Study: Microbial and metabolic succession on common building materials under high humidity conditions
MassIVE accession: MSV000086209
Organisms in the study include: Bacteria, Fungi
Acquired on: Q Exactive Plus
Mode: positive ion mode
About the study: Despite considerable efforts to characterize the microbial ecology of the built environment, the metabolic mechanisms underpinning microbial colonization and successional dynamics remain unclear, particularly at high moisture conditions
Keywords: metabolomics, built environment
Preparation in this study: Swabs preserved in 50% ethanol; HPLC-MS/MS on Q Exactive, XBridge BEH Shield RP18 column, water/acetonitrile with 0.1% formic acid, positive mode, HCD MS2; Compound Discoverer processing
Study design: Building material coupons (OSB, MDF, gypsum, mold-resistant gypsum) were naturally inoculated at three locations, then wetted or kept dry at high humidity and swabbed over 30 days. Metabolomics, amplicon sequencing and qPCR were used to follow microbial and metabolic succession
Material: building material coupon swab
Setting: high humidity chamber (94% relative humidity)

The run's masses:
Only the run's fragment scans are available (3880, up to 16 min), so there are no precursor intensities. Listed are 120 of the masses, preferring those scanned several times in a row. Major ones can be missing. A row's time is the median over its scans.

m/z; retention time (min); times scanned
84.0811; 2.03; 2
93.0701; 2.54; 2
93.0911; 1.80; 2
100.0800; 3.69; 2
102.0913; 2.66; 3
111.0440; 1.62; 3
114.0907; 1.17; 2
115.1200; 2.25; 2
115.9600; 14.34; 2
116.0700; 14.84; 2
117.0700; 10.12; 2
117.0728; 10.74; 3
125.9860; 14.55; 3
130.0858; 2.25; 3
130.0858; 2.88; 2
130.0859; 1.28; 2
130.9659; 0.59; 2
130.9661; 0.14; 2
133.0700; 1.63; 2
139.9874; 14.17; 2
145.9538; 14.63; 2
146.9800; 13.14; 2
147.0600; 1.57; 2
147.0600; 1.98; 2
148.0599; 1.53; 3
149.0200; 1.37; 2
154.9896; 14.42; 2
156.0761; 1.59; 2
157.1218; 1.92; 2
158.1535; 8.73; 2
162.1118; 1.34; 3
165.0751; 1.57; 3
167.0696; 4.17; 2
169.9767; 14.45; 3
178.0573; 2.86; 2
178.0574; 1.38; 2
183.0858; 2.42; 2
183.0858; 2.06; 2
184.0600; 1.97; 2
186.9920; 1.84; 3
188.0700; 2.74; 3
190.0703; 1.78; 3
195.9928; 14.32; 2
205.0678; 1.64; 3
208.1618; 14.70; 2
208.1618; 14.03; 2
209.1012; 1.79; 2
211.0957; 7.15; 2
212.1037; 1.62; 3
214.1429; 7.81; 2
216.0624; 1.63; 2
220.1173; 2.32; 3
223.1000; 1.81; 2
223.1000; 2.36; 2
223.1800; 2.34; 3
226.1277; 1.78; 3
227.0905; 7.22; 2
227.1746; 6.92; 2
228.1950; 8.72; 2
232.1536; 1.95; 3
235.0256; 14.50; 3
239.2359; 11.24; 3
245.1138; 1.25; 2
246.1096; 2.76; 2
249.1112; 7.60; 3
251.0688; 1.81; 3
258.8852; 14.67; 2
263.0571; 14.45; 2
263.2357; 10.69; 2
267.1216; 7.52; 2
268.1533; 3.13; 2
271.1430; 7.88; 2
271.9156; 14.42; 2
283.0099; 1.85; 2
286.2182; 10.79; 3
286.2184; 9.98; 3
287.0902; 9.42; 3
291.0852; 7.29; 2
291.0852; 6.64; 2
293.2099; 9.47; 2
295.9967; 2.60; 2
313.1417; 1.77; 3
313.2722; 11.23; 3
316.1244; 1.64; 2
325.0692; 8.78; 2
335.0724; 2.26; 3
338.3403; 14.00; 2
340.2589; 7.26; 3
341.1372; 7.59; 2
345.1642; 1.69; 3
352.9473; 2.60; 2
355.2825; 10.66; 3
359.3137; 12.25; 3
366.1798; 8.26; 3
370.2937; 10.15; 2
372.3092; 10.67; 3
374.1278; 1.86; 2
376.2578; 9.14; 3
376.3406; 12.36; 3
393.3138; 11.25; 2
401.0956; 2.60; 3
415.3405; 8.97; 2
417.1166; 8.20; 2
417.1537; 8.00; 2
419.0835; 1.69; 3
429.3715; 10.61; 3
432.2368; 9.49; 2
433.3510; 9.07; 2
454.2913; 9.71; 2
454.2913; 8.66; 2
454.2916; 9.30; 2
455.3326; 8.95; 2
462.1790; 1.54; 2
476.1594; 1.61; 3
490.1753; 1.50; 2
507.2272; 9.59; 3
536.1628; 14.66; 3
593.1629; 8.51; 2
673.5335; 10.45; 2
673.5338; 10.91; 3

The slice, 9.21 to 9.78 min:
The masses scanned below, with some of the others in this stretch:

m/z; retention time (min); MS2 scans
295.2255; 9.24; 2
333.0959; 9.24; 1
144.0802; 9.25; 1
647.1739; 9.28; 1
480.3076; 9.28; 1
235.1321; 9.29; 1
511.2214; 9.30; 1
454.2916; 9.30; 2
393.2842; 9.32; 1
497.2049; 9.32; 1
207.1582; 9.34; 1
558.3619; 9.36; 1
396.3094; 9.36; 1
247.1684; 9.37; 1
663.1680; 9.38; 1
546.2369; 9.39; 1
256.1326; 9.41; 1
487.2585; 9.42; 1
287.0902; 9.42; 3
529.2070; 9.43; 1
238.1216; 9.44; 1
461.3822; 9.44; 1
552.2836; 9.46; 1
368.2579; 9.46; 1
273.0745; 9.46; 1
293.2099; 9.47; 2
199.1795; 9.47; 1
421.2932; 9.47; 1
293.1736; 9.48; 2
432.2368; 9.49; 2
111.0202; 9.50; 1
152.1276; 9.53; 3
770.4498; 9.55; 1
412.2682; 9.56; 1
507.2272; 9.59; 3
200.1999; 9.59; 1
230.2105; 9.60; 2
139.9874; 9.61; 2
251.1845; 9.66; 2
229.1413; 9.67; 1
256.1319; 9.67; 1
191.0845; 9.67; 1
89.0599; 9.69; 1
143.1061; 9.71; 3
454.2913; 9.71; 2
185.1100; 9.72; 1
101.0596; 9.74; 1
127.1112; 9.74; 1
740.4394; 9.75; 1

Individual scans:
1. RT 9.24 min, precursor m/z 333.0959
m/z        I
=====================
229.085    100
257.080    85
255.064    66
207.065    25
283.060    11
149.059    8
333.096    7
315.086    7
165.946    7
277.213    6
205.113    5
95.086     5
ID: Likely formula C17H16O7 ([M+H]+, ion C17H17O7+).
Annotated peaks: m/z 333.096 C17H17O7+ precursor; m/z 315.086 C17H15O6+ loss of H2O; m/z 283.060 C16H11O5+; m/z 257.080 C15H13O4+ loss of C2H4O3; m/z 255.064 C15H11O4+ loss of C2H6O3; m/z 229.085 C14H13O3+; m/z 207.065 C11H11O4+; m/z 149.059 C9H9O2+; m/z 95.086 C7H11+

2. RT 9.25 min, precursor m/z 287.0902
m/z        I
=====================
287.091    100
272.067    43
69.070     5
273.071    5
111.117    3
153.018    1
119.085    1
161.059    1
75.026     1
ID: Likely formula C16H14O5 ([M+H]+, ion C16H15O5+).
Annotated peaks: m/z 287.091 C16H15O5+ precursor; m/z 272.067 C15H12O5+•; m/z 69.070 C5H9+

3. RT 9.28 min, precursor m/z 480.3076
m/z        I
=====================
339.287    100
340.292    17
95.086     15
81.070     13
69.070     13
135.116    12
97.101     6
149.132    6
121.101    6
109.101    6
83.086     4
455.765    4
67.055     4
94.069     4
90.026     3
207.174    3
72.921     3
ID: LPE 18:1, C23H46NO7P, [M+H]+; lysophosphatidylethanolamine by its class-specific fragments.
Annotated peaks: m/z 149.132 C11H17+; m/z 135.116 C10H15+; m/z 121.101 C9H13+; m/z 109.101 C8H13+; m/z 97.101 C7H13+; m/z 95.086 C7H11+; m/z 83.086 C6H11+; m/z 81.070 C6H9+; m/z 69.070 C5H9+

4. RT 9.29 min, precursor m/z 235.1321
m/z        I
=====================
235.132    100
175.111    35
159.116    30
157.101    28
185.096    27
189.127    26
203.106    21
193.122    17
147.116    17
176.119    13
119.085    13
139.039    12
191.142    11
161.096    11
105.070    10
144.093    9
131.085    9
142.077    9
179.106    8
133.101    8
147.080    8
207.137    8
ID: Composition C14H19O3+; not identified further.
Annotated peaks: m/z 235.132 C14H19O3+ precursor; m/z 207.137 C13H19O2+ loss of CO; m/z 203.106 C13H15O2+ loss of CH4O; m/z 193.122 C12H17O2+ loss of C2H2O; m/z 191.142 C13H19O+ loss of CO2; m/z 189.127 C13H17O+ loss of CH2O2; m/z 185.096 C13H13O+; m/z 179.106 C11H15O2+ loss of C3H4O; m/z 176.119 C12H16O+•; m/z 175.111 C12H15O+ loss of C2H4O2; m/z 161.096 C11H13O+ loss of C3H6O2; m/z 159.116 C12H15+ loss of C2H4O3; m/z 157.101 C12H13+ loss of C2H6O3; m/z 147.116 C11H15+ loss of C3H4O3; m/z 147.080 C10H11O+ loss of C4H8O2; m/z 144.093 C11H12+•; m/z 142.077 C11H10+•; m/z 139.039 C7H7O3+ loss of C7H12; m/z 133.101 C10H13+; m/z 131.085 C10H11+; m/z 119.085 C9H11+; m/z 105.070 C8H9+

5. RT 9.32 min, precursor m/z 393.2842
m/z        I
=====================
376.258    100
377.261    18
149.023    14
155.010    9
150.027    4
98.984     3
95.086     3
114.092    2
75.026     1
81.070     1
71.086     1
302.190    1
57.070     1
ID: Tentative composition C21H37N4O3+.
Structure candidates for C21H33N3O3 [M+NH4]+, most likely first: CC(C)(C)C(=O)Nc1cc(NC(=O)C(C)(C)C)cc(NC(=O)C(C)(C)C)c1 25%; something else 75%
Annotated peaks: m/z 376.258 C21H34N3O3+ loss of NH3; m/z 149.023 C8H5O3+

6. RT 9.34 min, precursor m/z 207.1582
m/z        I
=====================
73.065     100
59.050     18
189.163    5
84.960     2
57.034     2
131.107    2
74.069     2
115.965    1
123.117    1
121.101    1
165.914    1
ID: Likely formula C10H22O4 ([M+H]+, ion C10H23O4+).
Structure candidates for C10H22O4 [M+H]+, most likely first: COCC(C)OCC(C)OCC(C)O 44%; 2-[2-(2-methoxypropoxy)propoxy]propan-1-ol, COC(C)COC(C)COC(C)CO 4%; something else 52%
Annotated peaks: m/z 73.065 C4H9O+; m/z 59.050 C3H7O+

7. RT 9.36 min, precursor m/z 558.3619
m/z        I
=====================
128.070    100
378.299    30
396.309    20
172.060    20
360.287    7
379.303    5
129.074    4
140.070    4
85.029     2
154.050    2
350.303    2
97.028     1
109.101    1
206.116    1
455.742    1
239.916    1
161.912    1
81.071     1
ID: Likely formula C29H51NO9 ([M+H]+, ion C29H52NO9+).
Annotated peaks: m/z 396.309 C23H42NO4+; m/z 378.299 C23H40NO3+; m/z 172.060 C7H10NO4+; m/z 128.070 C6H10NO2+

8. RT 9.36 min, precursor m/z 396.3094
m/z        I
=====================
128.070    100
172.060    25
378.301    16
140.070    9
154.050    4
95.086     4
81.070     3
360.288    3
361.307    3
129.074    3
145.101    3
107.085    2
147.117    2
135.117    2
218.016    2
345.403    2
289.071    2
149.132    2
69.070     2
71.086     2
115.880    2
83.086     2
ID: Composition C23H42NO4+; not identified further.
Annotated peaks: m/z 378.301 C23H40NO3+ loss of H2O; m/z 172.060 C7H10NO4+; m/z 154.050 C7H8NO3+; m/z 140.070 C7H10NO2+; m/z 128.070 C6H10NO2+

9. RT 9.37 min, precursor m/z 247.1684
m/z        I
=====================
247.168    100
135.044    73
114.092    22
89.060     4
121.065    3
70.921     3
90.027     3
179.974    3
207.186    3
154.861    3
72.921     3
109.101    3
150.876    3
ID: Composition C16H23O2+; not identified further.
Annotated peaks: m/z 247.168 C16H23O2+ precursor; m/z 135.044 C8H7O2+; m/z 121.065 C8H9O+; m/z 109.101 C8H13+

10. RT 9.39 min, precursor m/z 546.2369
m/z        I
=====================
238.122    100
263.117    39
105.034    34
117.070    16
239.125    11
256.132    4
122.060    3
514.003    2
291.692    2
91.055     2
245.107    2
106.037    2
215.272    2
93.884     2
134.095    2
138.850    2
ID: Composition C34H32N3O4+; not identified further.
Annotated peaks: m/z 263.117 C17H15N2O+; m/z 238.122 C16H16NO+; m/z 117.070 C9H9+; m/z 105.034 C7H5O+

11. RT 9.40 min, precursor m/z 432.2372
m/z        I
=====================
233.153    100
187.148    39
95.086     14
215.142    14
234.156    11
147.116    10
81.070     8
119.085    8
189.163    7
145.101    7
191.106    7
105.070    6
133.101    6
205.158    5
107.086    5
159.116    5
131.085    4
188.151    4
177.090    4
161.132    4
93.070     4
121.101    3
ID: Likely formula C24H30O6 ([M+NH4]+, ion C24H34NO6+).
Annotated peaks: m/z 233.153 C15H21O2+; m/z 215.142 C15H19O+; m/z 205.158 C14H21O+; m/z 191.106 C12H15O2+; m/z 189.163 C14H21+; m/z 187.148 C14H19+; m/z 159.116 C12H15+; m/z 147.116 C11H15+; m/z 145.101 C11H13+; m/z 133.101 C10H13+; m/z 131.085 C10H11+; m/z 119.085 C9H11+; m/z 107.086 C8H11+; m/z 105.070 C8H9+; m/z 95.086 C7H11+; m/z 81.070 C6H9+

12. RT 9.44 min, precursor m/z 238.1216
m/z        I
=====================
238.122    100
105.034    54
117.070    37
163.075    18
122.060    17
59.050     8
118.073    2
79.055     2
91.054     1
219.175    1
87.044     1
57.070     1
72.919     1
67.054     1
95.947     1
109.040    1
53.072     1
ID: Composition C16H16NO+; not identified further. Possibly formed in the source.
Annotated peaks: m/z 238.122 C16H16NO+ precursor; m/z 122.060 C7H8NO+; m/z 117.070 C9H9+; m/z 105.034 C7H5O+; m/z 59.050 C3H7O+

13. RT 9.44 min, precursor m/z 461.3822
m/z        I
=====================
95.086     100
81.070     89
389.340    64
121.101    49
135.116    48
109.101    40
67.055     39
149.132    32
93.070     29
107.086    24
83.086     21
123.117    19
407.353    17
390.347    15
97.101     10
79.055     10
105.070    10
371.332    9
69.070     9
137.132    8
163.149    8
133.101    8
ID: Likely formula C26H52O6 ([M+H]+, ion C26H53O6+).
Structure candidates for C26H52O6 [M+H]+, most likely first: CCCCCCCCCC(O)C(O)CCC(O)C(O)CCCCCCCCCCC(=O)O (in silico) 9%; 2,16,17,21-tetrahydroxyhexacosanoic acid, CCCCCC(O)CCCC(O)C(O)CCCCCCCCCCCCCC(O)C(=O)O 5%; something else 86%
Annotated peaks: m/z 407.353 C26H47O3+ loss of 3 H2O; m/z 390.347 C26H46O2+•; m/z 389.340 C26H45O2+; m/z 371.332 C26H43O+; m/z 163.149 C12H19+; m/z 149.132 C11H17+; m/z 137.132 C10H17+; m/z 135.116 C10H15+; m/z 133.101 C10H13+; m/z 123.117 C9H15+; m/z 121.101 C9H13+; m/z 109.101 C8H13+; m/z 107.086 C8H11+; m/z 105.070 C8H9+; m/z 97.101 C7H13+; m/z 95.086 C7H11+; m/z 93.070 C7H9+; m/z 83.086 C6H11+; m/z 81.070 C6H9+; m/z 79.055 C6H7+; m/z 69.070 C5H9+; m/z 67.055 C5H7+

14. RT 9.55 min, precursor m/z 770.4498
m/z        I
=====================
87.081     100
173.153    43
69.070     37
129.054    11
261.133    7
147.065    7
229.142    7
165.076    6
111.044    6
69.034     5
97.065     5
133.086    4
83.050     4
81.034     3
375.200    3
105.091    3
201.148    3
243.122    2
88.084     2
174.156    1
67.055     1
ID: Level 2: Hormonemate | C36H64O16 | [M+NH4]+ | CCC(C)C(O)C(=O)OC(C(=O)OC(C(=O)OC(C(=O)OC(C(=O)OCC(O)C(O)C(O)C(O)CO)C(C)CC)C(C)CC)C(C)CC)C(C)CC.
Annotated peaks: m/z 375.200 C18H31O8+; m/z 261.133 C12H21O6+; m/z 243.122 C12H19O5+; m/z 229.142 C12H21O4+ (piece *C(=O)C(OC(=O)C(O)C(C)CC)C(C)CC); m/z 201.148 C11H21O3+ (piece *C(OC(=O)C(O)C(C)CC)C(C)CC); m/z 173.153 C10H21O2+; m/z 165.076 C6H13O5+ (piece *CC(O)C(O)C(O)C(O)CO); m/z 147.065 C6H11O4+; m/z 133.086 C6H13O3+ (piece *OC(=O)C(O)C(C)CC); m/z 129.054 C6H9O3+; m/z 111.044 C6H7O2+; m/z 105.091 C5H13O2+; m/z 97.065 C6H9O+; m/z 87.081 C5H11O+ (piece *C(O)C(C)CC); m/z 83.050 C5H7O+; m/z 81.034 C5H5O+; m/z 69.070 C5H9+; m/z 69.034 C4H5O+; m/z 67.055 C5H7+

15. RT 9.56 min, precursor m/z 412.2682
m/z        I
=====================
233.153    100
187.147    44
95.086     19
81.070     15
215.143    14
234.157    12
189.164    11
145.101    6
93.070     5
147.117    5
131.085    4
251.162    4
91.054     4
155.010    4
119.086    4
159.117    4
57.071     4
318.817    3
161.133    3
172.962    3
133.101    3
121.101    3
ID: Likely formula C22H34O6 ([M+NH4]+, ion C22H38NO6+).
Annotated peaks: m/z 233.153 C15H21O2+; m/z 215.143 C15H19O+; m/z 189.164 C14H21+; m/z 187.147 C14H19+; m/z 147.117 C11H15+; m/z 145.101 C11H13+; m/z 131.085 C10H11+; m/z 95.086 C7H11+; m/z 93.070 C7H9+; m/z 81.070 C6H9+

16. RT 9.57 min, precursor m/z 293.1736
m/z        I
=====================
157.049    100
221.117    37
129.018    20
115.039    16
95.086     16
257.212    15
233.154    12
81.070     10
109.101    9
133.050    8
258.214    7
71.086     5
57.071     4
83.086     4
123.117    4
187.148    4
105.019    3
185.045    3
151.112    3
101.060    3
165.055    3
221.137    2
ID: Tentative composition C17H25O4+.
Annotated peaks: m/z 233.154 C15H21O2+ loss of C2H4O2; m/z 221.117 C13H17O3+ loss of C4H8O; m/z 157.049 C7H9O4+; m/z 133.050 C5H9O4+; m/z 129.018 C5H5O4+; m/z 115.039 C5H7O3+; m/z 109.101 C8H13+; m/z 95.086 C7H11+; m/z 83.086 C6H11+; m/z 81.070 C6H9+; m/z 71.086 C5H11+; m/z 57.071 C4H9+

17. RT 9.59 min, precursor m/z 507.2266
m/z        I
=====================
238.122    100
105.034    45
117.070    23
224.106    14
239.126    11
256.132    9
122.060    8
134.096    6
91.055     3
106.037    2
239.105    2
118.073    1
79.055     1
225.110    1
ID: Asperphenamate, C32H30N2O4, [M+H]+, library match (level 2). SMILES O=C(NC(COC(=O)C(Cc1ccccc1)NC(=O)c1ccccc1)Cc1ccccc1)c1ccccc1 Isomers are not excluded.
Annotated peaks: m/z 256.132 C16H18NO2+; m/z 238.122 C16H16NO+ (piece *CC(Cc1ccccc1)NC(=O)c1ccccc1); m/z 224.106 C15H14NO+ (piece *C(Cc1ccccc1)NC(=O)c1ccccc1); m/z 134.096 C9H12N+; m/z 122.060 C7H8NO+ (piece *NC(=O)c1ccccc1); m/z 117.070 C9H9+; m/z 105.034 C7H5O+ benzoyl

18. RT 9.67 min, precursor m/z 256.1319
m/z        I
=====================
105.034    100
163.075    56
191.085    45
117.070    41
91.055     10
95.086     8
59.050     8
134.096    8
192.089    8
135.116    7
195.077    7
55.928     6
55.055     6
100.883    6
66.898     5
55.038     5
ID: Composition C16H18NO2+; not identified further. Class: Benzene and substituted derivatives.
Annotated peaks: m/z 191.085 C15H11+; m/z 163.075 C10H11O2+ loss of C6H7N; m/z 135.116 C10H15+; m/z 134.096 C9H12N+; m/z 117.070 C9H9+; m/z 105.034 C7H5O+; m/z 95.086 C7H11+; m/z 91.055 C7H7+; m/z 59.050 C3H7O+; m/z 55.055 C4H7+

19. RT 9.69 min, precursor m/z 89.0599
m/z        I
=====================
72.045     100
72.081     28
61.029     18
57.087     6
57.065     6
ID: Tentative composition C4H9O2+. This scan alone may not settle the call. Some main peaks are unassigned, so the spectrum may be mixed.

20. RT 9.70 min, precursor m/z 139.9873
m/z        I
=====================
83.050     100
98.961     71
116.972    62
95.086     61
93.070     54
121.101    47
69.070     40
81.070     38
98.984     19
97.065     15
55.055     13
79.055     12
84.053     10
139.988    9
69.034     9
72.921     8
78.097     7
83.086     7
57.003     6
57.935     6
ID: No confident match or formula.

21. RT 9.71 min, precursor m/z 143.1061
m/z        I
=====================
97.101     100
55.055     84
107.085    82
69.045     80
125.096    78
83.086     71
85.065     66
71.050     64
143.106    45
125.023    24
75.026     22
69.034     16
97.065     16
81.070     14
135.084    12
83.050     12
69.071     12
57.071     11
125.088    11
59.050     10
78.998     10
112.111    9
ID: Likely formula C8H14O2 ([M+H]+, ion C8H15O2+).
Structure candidates for C8H14O2 [M+H]+, most likely first: CCCC1CCCC(=O)O1 14%; Cyclohexyl acetate, CC(=O)OC1CCCCC1 7%; hex-2-enyl acetate, CCCC=CCOC(C)=O 3%; something else 76%
Annotated peaks: m/z 143.106 C8H15O2+ precursor; m/z 125.096 C8H13O+ loss of H2O; m/z 107.085 C8H11+ loss of 2 H2O; m/z 97.101 C7H13+ loss of CH2O2; m/z 97.065 C6H9O+ loss of C2H6O; m/z 85.065 C5H9O+ loss of C3H6O; m/z 83.086 C6H11+ loss of C2H4O2; m/z 83.050 C5H7O+ loss of C3H8O; m/z 81.070 C6H9+ loss of C2H6O2; m/z 71.050 C4H7O+ loss of C4H8O; m/z 69.071 C5H9+ loss of C3H6O2; m/z 69.034 C4H5O+ loss of C4H10O; m/z 59.050 C3H7O+ loss of C5H8O; m/z 57.071 C4H9+ loss of C4H6O2; m/z 55.055 C4H7+ loss of C4H8O2

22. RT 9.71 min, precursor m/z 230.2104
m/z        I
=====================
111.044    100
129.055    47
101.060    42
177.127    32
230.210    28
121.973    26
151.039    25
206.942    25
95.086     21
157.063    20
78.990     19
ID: Tentative composition C13H28NO2+.

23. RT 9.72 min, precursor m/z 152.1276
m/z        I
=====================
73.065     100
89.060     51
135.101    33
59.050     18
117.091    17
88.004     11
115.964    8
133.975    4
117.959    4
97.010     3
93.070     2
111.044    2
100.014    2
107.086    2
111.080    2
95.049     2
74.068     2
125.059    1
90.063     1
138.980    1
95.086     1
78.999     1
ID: [M+NH4]+ of C6H14O3; best candidate, uncertain: 2-(2-Ethoxyethoxy)ethanol, CCOCCOCCO.
Structure candidates for C6H14O3 [M+NH4]+, most likely first: 2-(2-Ethoxyethoxy)ethanol, CCOCCOCCO 65%; something else 35%
Annotated peaks: m/z 135.101 C6H15O3+ loss of NH3; m/z 117.091 C6H13O2+ loss of H2O + NH3; m/z 89.060 C4H9O2+; m/z 73.065 C4H9O+; m/z 59.050 C3H7O+

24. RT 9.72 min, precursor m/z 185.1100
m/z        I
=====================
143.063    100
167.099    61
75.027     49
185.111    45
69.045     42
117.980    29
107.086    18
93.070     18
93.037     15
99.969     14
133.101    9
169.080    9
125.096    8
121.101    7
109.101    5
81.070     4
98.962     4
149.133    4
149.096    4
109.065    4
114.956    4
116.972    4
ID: Precursor loses H2O to 167.099, C3H6 to 143.063. Fragments with one fitting formula: 121.101 C9H13+, 107.086 C8H11+, 93.070 C7H9+, 69.045 C3H5N2+.

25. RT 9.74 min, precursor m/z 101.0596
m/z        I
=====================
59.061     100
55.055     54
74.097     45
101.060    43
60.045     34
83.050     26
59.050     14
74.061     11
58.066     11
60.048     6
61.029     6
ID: Composition C5H9O2+; not identified further.

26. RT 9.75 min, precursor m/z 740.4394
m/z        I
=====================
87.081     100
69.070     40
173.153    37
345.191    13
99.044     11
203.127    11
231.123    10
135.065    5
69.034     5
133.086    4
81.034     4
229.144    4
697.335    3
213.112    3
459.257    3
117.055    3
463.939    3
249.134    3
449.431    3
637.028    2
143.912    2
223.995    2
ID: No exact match. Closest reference: Hormonemate, CCC(C)C(O)C(=O)OC(C(=O)OC(C(=O)OC(C(=O)OC(C(=O)OCC(O)C(O)C(O)C(O)CO)C(C)CC)C(C)CC)C(C)CC)C(C)CC ([M+NH4]+ 770.4533), shifted by -30.0106 (-CH2O). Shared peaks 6, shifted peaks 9. Ion C35H66NO15+, neutral C35H62O15. Treat the relationship as a lead only.
Annotated peaks: m/z 459.257 C23H39O9+; m/z 345.191 C17H29O7+; m/z 249.134 C11H21O6+; m/z 231.123 C11H19O5+; m/z 229.144 C12H21O4+; m/z 213.112 C11H17O4+; m/z 203.127 C10H19O4+; m/z 173.153 C10H21O2+; m/z 135.065 C5H11O4+; m/z 133.086 C6H13O3+; m/z 117.055 C5H9O3+; m/z 99.044 C5H7O2+; m/z 87.081 C5H11O+; m/z 81.034 C5H5O+; m/z 69.070 C5H9+; m/z 69.034 C4H5O+

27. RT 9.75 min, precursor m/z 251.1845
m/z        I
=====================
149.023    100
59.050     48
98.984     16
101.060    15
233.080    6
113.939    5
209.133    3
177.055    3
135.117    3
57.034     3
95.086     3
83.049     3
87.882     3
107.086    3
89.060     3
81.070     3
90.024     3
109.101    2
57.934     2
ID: Tentative composition C12H27O5+. This spectrum alone may not be enough to confirm it. Some main peaks are unassigned, so the spectrum may be mixed.

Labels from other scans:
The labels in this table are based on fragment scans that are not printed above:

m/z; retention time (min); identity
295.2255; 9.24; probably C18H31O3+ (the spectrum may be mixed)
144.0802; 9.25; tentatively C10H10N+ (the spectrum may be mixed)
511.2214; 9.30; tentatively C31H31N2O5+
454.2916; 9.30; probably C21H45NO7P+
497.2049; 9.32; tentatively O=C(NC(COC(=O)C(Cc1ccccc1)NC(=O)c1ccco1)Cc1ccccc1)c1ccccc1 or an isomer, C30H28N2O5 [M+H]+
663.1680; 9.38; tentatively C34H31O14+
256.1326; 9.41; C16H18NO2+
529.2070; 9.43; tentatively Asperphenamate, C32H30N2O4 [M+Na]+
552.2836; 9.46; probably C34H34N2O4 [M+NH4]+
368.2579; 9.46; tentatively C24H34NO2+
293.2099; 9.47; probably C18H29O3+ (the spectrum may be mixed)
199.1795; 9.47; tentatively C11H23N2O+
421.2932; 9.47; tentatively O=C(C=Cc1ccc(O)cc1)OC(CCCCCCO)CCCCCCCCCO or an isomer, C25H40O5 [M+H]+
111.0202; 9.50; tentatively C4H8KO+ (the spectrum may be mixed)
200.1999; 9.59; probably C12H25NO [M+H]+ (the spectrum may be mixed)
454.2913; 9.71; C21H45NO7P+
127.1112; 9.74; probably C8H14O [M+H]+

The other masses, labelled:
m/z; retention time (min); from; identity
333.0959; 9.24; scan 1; probably C17H16O7 [M+H]+
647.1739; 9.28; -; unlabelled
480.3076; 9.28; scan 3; LPE 18:1, C23H46NO7P [M+H]+
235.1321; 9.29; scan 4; C14H19O3+
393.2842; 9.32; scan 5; tentatively C21H37N4O3+
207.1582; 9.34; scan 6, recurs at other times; probably C10H22O4 [M+H]+ (perhaps background, or a peak's tail)
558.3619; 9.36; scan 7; probably C29H51NO9 [M+H]+
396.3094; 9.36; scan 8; C23H42NO4+
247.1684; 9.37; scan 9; C16H23O2+
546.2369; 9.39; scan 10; C34H32N3O4+
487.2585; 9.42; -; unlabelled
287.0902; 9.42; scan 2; probably C16H14O5 [M+H]+
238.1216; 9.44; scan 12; C16H16NO+
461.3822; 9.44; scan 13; probably C26H52O6 [M+H]+
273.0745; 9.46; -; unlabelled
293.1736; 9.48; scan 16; tentatively C17H25O4+
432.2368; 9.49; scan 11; probably C24H30O6 [M+NH4]+
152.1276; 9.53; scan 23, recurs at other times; tentatively 2-(2-Ethoxyethoxy)ethanol, C6H14O3 [M+NH4]+, usually a lab contaminant (perhaps background, or a peak's tail)
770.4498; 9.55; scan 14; putatively Hormonemate, C36H64O16 [M+NH4]+
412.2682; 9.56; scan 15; probably C22H34O6 [M+NH4]+
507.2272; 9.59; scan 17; putatively Asperphenamate, C32H30N2O4 [M+H]+
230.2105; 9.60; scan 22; tentatively C13H28NO2+
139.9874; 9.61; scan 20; unlabelled
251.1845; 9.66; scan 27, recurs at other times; tentatively C12H27O5+ (the spectrum may be mixed) (perhaps background, or a peak's tail)
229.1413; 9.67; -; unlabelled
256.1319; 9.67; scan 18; C16H18NO2+
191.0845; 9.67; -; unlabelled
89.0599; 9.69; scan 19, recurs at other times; tentatively C4H9O2+ (the spectrum may be mixed) (perhaps background, or a peak's tail)
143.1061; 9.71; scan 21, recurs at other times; probably C8H14O2 [M+H]+ (perhaps background, or a peak's tail)
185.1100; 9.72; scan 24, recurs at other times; unlabelled (perhaps background, or a peak's tail)
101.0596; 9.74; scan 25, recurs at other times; probably C5H9O2+ (perhaps background, or a peak's tail)
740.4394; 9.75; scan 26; probably C35H62O15 [M+NH4]+